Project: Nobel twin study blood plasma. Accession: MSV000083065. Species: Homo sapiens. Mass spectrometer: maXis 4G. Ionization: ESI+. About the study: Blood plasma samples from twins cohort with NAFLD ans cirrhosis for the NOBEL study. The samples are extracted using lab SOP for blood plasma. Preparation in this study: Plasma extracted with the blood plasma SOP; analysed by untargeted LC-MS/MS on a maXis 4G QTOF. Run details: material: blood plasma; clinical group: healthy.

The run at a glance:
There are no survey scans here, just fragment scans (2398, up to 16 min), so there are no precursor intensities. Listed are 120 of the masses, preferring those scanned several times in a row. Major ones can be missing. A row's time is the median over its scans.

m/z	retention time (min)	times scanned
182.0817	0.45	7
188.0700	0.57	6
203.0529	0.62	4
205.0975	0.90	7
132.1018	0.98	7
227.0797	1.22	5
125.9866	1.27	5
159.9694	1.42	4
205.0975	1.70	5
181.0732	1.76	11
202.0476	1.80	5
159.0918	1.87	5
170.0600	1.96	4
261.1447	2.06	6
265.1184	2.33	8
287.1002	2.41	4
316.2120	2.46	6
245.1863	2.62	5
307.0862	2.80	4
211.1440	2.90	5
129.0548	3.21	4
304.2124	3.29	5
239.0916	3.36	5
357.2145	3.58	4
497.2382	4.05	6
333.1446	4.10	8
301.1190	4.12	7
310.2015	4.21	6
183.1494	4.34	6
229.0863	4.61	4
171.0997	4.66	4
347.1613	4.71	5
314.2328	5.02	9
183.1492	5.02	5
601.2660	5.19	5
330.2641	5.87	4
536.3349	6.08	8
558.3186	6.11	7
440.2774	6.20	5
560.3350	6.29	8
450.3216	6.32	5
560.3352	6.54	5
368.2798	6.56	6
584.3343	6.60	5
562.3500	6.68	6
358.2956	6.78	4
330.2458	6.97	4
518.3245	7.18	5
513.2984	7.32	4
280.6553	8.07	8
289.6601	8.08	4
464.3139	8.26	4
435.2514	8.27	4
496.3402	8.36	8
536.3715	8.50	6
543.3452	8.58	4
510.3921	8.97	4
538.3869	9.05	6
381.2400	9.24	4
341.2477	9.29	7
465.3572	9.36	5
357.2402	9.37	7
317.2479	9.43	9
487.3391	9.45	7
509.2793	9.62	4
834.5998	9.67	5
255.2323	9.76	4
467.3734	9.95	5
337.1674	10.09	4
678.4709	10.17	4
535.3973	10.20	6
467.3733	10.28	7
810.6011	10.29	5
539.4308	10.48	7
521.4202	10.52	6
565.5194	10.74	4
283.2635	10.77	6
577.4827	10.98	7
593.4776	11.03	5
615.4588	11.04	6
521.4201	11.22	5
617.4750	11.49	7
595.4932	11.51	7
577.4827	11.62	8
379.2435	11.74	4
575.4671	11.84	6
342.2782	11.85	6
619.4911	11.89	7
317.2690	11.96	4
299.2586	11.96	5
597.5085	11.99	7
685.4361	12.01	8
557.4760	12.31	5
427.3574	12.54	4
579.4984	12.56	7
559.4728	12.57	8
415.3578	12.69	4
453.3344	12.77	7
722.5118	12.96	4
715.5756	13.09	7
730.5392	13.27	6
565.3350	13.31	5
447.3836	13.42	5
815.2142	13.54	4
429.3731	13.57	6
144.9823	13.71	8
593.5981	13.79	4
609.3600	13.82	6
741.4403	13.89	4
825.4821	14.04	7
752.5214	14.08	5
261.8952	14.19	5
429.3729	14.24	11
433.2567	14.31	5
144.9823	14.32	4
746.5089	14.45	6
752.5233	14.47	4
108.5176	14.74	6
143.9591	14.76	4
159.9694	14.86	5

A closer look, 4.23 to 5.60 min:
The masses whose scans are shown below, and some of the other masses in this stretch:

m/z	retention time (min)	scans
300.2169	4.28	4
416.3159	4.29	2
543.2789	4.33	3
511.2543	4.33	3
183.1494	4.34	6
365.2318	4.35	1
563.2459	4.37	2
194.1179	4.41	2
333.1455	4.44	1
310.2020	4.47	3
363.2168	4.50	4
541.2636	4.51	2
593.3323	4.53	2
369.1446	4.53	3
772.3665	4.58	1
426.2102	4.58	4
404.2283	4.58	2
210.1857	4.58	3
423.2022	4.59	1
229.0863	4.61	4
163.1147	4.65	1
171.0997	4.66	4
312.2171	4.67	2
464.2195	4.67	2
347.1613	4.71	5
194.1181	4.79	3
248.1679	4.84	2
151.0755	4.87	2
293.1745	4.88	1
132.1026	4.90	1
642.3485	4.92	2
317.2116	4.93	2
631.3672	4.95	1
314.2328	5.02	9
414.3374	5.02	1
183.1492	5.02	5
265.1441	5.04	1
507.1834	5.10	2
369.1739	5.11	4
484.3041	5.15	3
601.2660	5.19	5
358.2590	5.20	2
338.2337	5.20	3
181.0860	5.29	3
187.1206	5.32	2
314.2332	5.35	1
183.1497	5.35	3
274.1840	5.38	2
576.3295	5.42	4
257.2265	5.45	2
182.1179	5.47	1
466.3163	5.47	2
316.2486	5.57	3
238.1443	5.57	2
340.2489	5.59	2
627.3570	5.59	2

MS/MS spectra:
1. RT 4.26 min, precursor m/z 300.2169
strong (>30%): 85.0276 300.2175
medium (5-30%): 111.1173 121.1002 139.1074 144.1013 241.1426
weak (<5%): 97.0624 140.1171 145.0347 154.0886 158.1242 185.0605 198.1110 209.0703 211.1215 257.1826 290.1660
CAR 9:1, C16H29NO4, [M+H]+; acylcarnitine by its class-specific fragments.
Peak formulas, by exact mass: 85.0276 = C4H5O2+; 111.1173 = C8H15+; 121.1002 = C9H13+; 144.1013 = C7H14NO2+; 241.1426 = C13H21O4+ (C3H9N lost); 300.2175 = precursor

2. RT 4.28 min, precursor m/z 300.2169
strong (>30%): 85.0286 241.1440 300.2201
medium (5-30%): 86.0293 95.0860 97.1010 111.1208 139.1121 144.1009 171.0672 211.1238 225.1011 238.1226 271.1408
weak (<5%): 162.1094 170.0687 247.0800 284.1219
acylcarnitine; CAR 9:1; C16H29NO4; [M+H]+.
Peak formulas, by exact mass: 85.0286 = C4H5O2+; 95.0860 = C7H11+; 97.1010 = C7H13+; 139.1121 = C9H15O+; 241.1440 = C13H21O4+ (C3H9N lost); 300.2201 = precursor

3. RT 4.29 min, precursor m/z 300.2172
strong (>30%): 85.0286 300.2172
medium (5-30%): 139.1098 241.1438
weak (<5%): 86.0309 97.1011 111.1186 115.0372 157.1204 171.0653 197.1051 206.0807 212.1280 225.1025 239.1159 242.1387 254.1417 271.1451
Lipid: CAR 9:1 (C16H29NO4, [M+H]+). Double-bond position and branching are not determined.
Peak formulas, by exact mass: 85.0286 = C4H5O2+; 97.1011 = C7H13+; 171.0653 = C8H11O4+; 212.1280 = C11H18NO3+ (C5H12O lost); 241.1438 = C13H21O4+ (C3H9N lost); 242.1387 = C12H20NO4+ (C4H10 lost); 300.2172 = precursor

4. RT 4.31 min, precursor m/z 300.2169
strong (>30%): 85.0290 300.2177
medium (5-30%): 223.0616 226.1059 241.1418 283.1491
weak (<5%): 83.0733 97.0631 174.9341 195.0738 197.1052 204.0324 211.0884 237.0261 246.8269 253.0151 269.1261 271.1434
Composition C16H30NO4+; not identified further.
Peak formulas, by exact mass: 85.0290 = C4H5O2+; 300.2177 = precursor

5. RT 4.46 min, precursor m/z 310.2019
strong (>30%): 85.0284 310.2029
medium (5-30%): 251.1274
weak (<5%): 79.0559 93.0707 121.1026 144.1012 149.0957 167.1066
Lipid: CAR 10:3 (C17H27NO4, [M+H]+). The chain is known only by its carbons and double bonds.
Peak formulas, by exact mass: 85.0284 = C4H5O2+; 93.0707 = C7H9+; 144.1012 = C7H14NO2+; 149.0957 = C10H13O+; 167.1066 = C10H15O2+; 251.1274 = C14H19O4+ (C3H9N lost); 310.2029 = precursor

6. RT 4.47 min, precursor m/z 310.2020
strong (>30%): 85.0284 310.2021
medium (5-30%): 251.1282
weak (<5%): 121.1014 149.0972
acylcarnitine; CAR 10:3; C17H27NO4; [M+H]+.
Peak formulas, by exact mass: 85.0284 = C4H5O2+; 121.1014 = C9H13+; 251.1282 = C14H19O4+ (C3H9N lost); 310.2021 = precursor

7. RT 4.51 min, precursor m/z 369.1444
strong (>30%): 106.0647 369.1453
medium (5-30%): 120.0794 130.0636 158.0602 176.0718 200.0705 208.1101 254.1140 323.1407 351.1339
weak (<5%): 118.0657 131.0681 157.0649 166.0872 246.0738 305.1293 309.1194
Ion C20H21N2O5+, likely [M+H]+ of C20H20N2O5; structure open.
Structure candidates for C20H20N2O5 [M+H]+, most likely first: O=C(O)CC(N=Cc1ccccc1)C(=O)NC(Cc1ccccc1)C(=O)O (in silico) (0.13); O=C(O)CC1NC(c2ccccc2)N(C(Cc2ccccc2)C(=O)O)C1=O (in silico) (0.05); other (0.82)
Peak formulas, by exact mass: 106.0647 = C7H8N+; 118.0657 = C8H8N+; 157.0649 = C11H9O+; 158.0602 = C10H8NO+; 166.0872 = C9H12NO2+; 200.0705 = C12H10NO2+; 208.1101 = C12H16O3+•; 305.1293 = C19H17N2O2+ (CH2O2 + H2O lost); 351.1339 = C20H19N2O4+ (H2O lost); 369.1453 = precursor

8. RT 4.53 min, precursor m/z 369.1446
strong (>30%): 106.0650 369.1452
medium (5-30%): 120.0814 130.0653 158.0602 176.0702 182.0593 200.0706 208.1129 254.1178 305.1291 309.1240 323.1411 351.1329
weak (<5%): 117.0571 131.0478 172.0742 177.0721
Ion C20H21N2O5+, likely [M+H]+ of C20H20N2O5; structure open.
Structure candidates for C20H20N2O5 [M+H]+, most likely first: O=C(O)CC(N=Cc1ccccc1)C(=O)NC(Cc1ccccc1)C(=O)O (in silico) (0.13); O=C(O)CC1NC(c2ccccc2)N(C(Cc2ccccc2)C(=O)O)C1=O (in silico) (0.05); other (0.82)
Peak formulas, by exact mass: 106.0650 = C7H8N+; 120.0814 = C8H10N+; 130.0653 = C9H8N+; 158.0602 = C10H8NO+; 176.0702 = C10H10NO2+; 182.0593 = C12H8NO+; 200.0706 = C12H10NO2+; 208.1129 = C15H14N+; 254.1178 = C16H16NO2+; 305.1291 = C19H17N2O2+ (CH2O2 + H2O lost); 309.1240 = C18H17N2O3+ (C2H4O2 lost); 351.1329 = C20H19N2O4+ (H2O lost); 369.1452 = precursor

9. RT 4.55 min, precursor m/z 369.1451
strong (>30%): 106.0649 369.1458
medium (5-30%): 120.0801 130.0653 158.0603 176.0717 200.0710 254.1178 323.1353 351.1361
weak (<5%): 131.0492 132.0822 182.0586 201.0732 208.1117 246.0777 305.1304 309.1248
Ion C20H21N2O5+, likely [M+H]+ of C20H20N2O5; structure open.
Structure candidates for C20H20N2O5 [M+H]+, most likely first: O=C(O)CC(N=Cc1ccccc1)C(=O)NC(Cc1ccccc1)C(=O)O (in silico) (0.13); O=C(O)CC1NC(c2ccccc2)N(C(Cc2ccccc2)C(=O)O)C1=O (in silico) (0.05); other (0.82)
Peak formulas, by exact mass: 106.0649 = C7H8N+; 120.0801 = C8H10N+; 130.0653 = C9H8N+; 131.0492 = C9H7O+; 158.0603 = C10H8NO+; 200.0710 = C12H10NO2+; 208.1117 = C15H14N+; 254.1178 = C16H16NO2+; 369.1458 = precursor

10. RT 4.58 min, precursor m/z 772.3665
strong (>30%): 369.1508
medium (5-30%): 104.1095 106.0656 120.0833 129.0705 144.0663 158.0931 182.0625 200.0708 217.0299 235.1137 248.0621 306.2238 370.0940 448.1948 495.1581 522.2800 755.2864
Low-mass fragments fit 129.0705 C10H9+, 106.0656 C7H8N+.

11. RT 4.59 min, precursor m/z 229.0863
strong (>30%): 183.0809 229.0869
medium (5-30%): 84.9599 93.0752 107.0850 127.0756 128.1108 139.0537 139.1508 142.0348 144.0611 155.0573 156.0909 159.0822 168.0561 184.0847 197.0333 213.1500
Composition C14H13O3+; not identified further.
Peak formulas, by exact mass: 139.0537 = C11H7+ (C3H6O3 lost); 168.0561 = C12H8O+•; 183.0809 = C13H11O+ (CH2O2 lost); 229.0869 = precursor

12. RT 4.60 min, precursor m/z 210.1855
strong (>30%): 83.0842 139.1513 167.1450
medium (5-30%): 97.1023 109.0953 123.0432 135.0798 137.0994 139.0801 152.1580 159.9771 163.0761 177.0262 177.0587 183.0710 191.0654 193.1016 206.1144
Composition C13H24NO+; not identified further. This scan alone may not settle the call. Much of the strong signal is not assigned to this ion.

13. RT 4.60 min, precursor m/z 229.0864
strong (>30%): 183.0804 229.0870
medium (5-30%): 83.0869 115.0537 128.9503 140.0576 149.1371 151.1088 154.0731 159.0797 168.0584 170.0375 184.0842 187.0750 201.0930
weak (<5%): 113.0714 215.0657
Composition C14H13O3+; not identified further.
Peak formulas, by exact mass: 115.0537 = C9H7+; 159.0797 = C11H11O+ (C3H2O2 lost); 183.0804 = C13H11O+ (CH2O2 lost); 187.0750 = C12H11O2+ (C2H2O lost); 229.0870 = precursor

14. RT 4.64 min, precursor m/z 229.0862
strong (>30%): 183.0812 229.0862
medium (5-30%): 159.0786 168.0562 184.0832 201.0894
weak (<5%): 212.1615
Composition C14H13O3+; not identified further.
Peak formulas, by exact mass: 168.0562 = C12H8O+•; 183.0812 = C13H11O+ (CH2O2 lost); 229.0862 = precursor

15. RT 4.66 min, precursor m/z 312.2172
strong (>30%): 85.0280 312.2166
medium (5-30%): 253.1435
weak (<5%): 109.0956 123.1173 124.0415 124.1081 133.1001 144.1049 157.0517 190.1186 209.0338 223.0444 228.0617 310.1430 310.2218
Composition C17H30NO4+; not identified further.
Peak formulas, by exact mass: 85.0280 = C4H5O2+; 123.1173 = C9H15+; 253.1435 = C14H21O4+ (C3H9N lost); 312.2166 = precursor

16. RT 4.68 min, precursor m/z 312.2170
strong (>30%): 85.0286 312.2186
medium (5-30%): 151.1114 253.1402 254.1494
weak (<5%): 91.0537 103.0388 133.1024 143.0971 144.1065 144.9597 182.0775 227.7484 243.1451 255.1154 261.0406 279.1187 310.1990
Composition C17H30NO4+; not identified further.
Peak formulas, by exact mass: 85.0286 = C4H5O2+; 91.0537 = C7H7+; 103.0388 = C4H7O3+; 151.1114 = C10H15O+; 312.2186 = precursor

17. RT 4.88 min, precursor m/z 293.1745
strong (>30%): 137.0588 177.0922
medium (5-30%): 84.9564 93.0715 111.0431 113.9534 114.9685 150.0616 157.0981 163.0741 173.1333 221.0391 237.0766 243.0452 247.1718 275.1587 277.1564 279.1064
Ion formula probably C17H25O4+.

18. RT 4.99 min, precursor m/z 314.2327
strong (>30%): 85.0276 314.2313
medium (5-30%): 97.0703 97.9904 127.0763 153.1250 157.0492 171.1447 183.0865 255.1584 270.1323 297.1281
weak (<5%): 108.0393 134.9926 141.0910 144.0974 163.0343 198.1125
Composition C17H32NO4+; not identified further. Class: Fatty Acyls.
Peak formulas, by exact mass: 85.0276 = C4H5O2+; 127.0763 = C7H11O2+; 141.0910 = C8H13O2+; 157.0492 = C7H9O4+; 198.1125 = C10H16NO3+; 255.1584 = C14H23O4+ (C3H9N lost); 314.2313 = precursor

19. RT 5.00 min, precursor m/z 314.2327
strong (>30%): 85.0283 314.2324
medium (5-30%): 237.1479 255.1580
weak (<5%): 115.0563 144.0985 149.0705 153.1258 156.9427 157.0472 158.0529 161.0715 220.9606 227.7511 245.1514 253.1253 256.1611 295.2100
Composition C17H32NO4+; not identified further.
Peak formulas, by exact mass: 85.0283 = C4H5O2+; 237.1479 = C14H21O3+; 314.2324 = precursor

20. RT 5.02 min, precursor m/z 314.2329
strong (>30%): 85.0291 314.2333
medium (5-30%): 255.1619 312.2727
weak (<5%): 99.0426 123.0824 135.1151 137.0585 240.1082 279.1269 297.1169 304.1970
Composition C17H32NO4+; not identified further. Class: Fatty Acyls.
Peak formulas, by exact mass: 85.0291 = C4H5O2+; 314.2333 = precursor

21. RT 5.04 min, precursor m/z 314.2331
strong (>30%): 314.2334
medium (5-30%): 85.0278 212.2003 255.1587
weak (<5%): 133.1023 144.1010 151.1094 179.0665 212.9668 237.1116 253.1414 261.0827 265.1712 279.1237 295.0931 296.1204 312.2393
Lipid: CAR 10:1 (C17H31NO4, [M+H]+). Double-bond position and branching are not determined.
Peak formulas, by exact mass: 85.0278 = C4H5O2+; 212.2003 = C13H26NO+; 255.1587 = C14H23O4+ (C3H9N lost); 314.2334 = precursor

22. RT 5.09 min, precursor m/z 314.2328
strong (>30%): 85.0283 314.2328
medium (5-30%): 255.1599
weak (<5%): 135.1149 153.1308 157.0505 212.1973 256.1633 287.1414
acylcarnitine; CAR 10:1; C17H31NO4; [M+H]+.
Peak formulas, by exact mass: 85.0283 = C4H5O2+; 157.0505 = C7H9O4+; 255.1599 = C14H23O4+ (C3H9N lost); 314.2328 = precursor

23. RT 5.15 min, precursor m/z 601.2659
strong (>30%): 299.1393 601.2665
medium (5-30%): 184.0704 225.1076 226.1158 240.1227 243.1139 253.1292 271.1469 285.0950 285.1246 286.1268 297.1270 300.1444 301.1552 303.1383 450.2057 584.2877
Ion C33H37N4O7+, likely [M+H]+ of C33H36N4O7; structure open.
Structure candidates for C33H36N4O7 [M+H]+, most likely first: C=CC1=C(C)C(=Cc2[nH]c(Cc3[nH]c(C=C4NC(=O)C(C)=C4C=C)c(C)c3CCC(=O)O)c(CCC(=O)O)c2C)[NH+]([O-])C1=O (0.09); C=CC1=C(C)C(=Cc2[nH]c(Cc3[nH]c(C4OC45NC(=O)C(C)=C5C=C)c(C)c3CCC(=O)O)c(CCC(=O)O)c2C)NC1=O (0.06); C=CC1=C(C)C(=O)NC1=Cc1[nH]c(Cc2[nH]c(C3OC34NC(=O)C(C=C)=C4C)c(C)c2CCC(=O)O)c(CCC(=O)O)c1C (0.04); C=CC1=C(C)C(=Cc2[nH]c(Cc3[nH]c(C=C4NC(=O)C(C)=C4C4CO4)c(C)c3CCC(=O)O)c(CCC(=O)O)c2C)NC1=O (in silico) (0.04); other (0.77)
Peak formulas, by exact mass: 225.1076 = C7H17N2O6+; 240.1227 = C12H18NO4+; 285.1246 = C16H17N2O3+; 297.1270 = C22H17O+; 299.1393 = C17H19N2O3+; 301.1552 = C17H21N2O3+; 303.1383 = C21H19O2+; 450.2057 = C30H28NO3+; 601.2665 = precursor

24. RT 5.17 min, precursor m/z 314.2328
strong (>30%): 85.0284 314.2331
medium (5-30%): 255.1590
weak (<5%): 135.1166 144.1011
CAR 10:1, C17H31NO4, [M+H]+; acylcarnitine by its class-specific fragments. The chain is known only by its carbons and double bonds.
Peak formulas, by exact mass: 85.0284 = C4H5O2+; 135.1166 = C10H15+; 144.1011 = C7H14NO2+; 255.1590 = C14H23O4+ (C3H9N lost); 314.2331 = precursor

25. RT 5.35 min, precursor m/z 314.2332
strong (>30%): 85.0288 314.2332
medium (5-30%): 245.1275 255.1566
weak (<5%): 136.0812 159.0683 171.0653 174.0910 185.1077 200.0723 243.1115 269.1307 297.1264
Composition C17H32NO4+; not identified further.
Peak formulas, by exact mass: 85.0288 = C4H5O2+; 171.0653 = C8H11O4+; 314.2332 = precursor

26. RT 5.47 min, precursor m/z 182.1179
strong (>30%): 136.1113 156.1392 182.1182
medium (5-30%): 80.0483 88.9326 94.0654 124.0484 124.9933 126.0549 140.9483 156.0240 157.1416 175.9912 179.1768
Ion C10H16NO2+, likely [M+H]+ of C10H15NO2; structure open.

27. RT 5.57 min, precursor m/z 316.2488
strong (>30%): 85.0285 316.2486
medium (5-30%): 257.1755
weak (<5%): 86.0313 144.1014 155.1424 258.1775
acylcarnitine; CAR 10:0; C17H33NO4; [M+H]+.
Peak formulas, by exact mass: 85.0285 = C4H5O2+; 144.1014 = C7H14NO2+; 155.1424 = C10H19O+; 257.1755 = C14H25O4+ (C3H9N lost); 316.2486 = precursor

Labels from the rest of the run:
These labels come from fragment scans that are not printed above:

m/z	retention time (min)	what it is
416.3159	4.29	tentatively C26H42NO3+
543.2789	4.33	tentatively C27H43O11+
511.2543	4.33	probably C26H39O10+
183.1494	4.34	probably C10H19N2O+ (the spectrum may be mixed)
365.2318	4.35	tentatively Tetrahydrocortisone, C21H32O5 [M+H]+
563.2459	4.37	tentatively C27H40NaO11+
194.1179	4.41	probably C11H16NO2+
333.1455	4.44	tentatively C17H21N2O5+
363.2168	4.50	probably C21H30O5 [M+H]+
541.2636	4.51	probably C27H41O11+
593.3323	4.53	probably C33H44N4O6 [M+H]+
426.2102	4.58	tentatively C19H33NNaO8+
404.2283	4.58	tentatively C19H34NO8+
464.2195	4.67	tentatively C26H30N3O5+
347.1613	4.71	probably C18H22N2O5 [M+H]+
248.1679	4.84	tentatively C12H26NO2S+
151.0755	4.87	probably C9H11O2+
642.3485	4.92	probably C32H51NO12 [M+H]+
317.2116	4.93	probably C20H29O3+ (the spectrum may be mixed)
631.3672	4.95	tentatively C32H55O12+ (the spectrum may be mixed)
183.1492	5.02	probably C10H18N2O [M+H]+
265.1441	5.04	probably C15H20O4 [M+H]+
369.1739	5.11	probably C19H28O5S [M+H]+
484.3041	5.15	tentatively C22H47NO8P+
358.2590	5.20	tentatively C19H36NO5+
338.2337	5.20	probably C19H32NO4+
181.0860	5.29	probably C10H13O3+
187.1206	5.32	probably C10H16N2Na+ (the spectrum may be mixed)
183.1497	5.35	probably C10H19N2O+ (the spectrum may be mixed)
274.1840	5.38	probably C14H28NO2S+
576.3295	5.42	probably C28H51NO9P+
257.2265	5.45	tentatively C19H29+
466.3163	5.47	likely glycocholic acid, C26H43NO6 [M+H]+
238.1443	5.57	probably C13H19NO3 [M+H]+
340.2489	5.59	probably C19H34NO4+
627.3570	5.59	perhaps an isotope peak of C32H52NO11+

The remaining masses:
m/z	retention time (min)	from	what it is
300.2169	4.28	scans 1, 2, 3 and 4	CAR 9:1, C16H29NO4 [M+H]+
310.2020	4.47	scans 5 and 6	CAR 10:3, C17H27NO4 [M+H]+
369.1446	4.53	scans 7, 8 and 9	probably C20H20N2O5 [M+H]+
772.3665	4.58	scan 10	unknown
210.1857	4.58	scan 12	probably C13H24NO+ (the spectrum may be mixed)
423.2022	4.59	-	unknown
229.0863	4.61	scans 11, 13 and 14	C14H13O3+
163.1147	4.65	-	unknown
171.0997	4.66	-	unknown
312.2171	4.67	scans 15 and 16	C17H30NO4+
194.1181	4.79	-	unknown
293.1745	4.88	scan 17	tentatively C17H25O4+
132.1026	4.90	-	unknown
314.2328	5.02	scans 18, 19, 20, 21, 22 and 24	CAR 10:1, C17H31NO4 [M+H]+
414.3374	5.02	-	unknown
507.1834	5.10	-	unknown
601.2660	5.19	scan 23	probably C33H36N4O7 [M+H]+
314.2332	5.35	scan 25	C17H32NO4+
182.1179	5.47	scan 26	probably C10H15NO2 [M+H]+
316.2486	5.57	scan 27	CAR 10:0, C17H33NO4 [M+H]+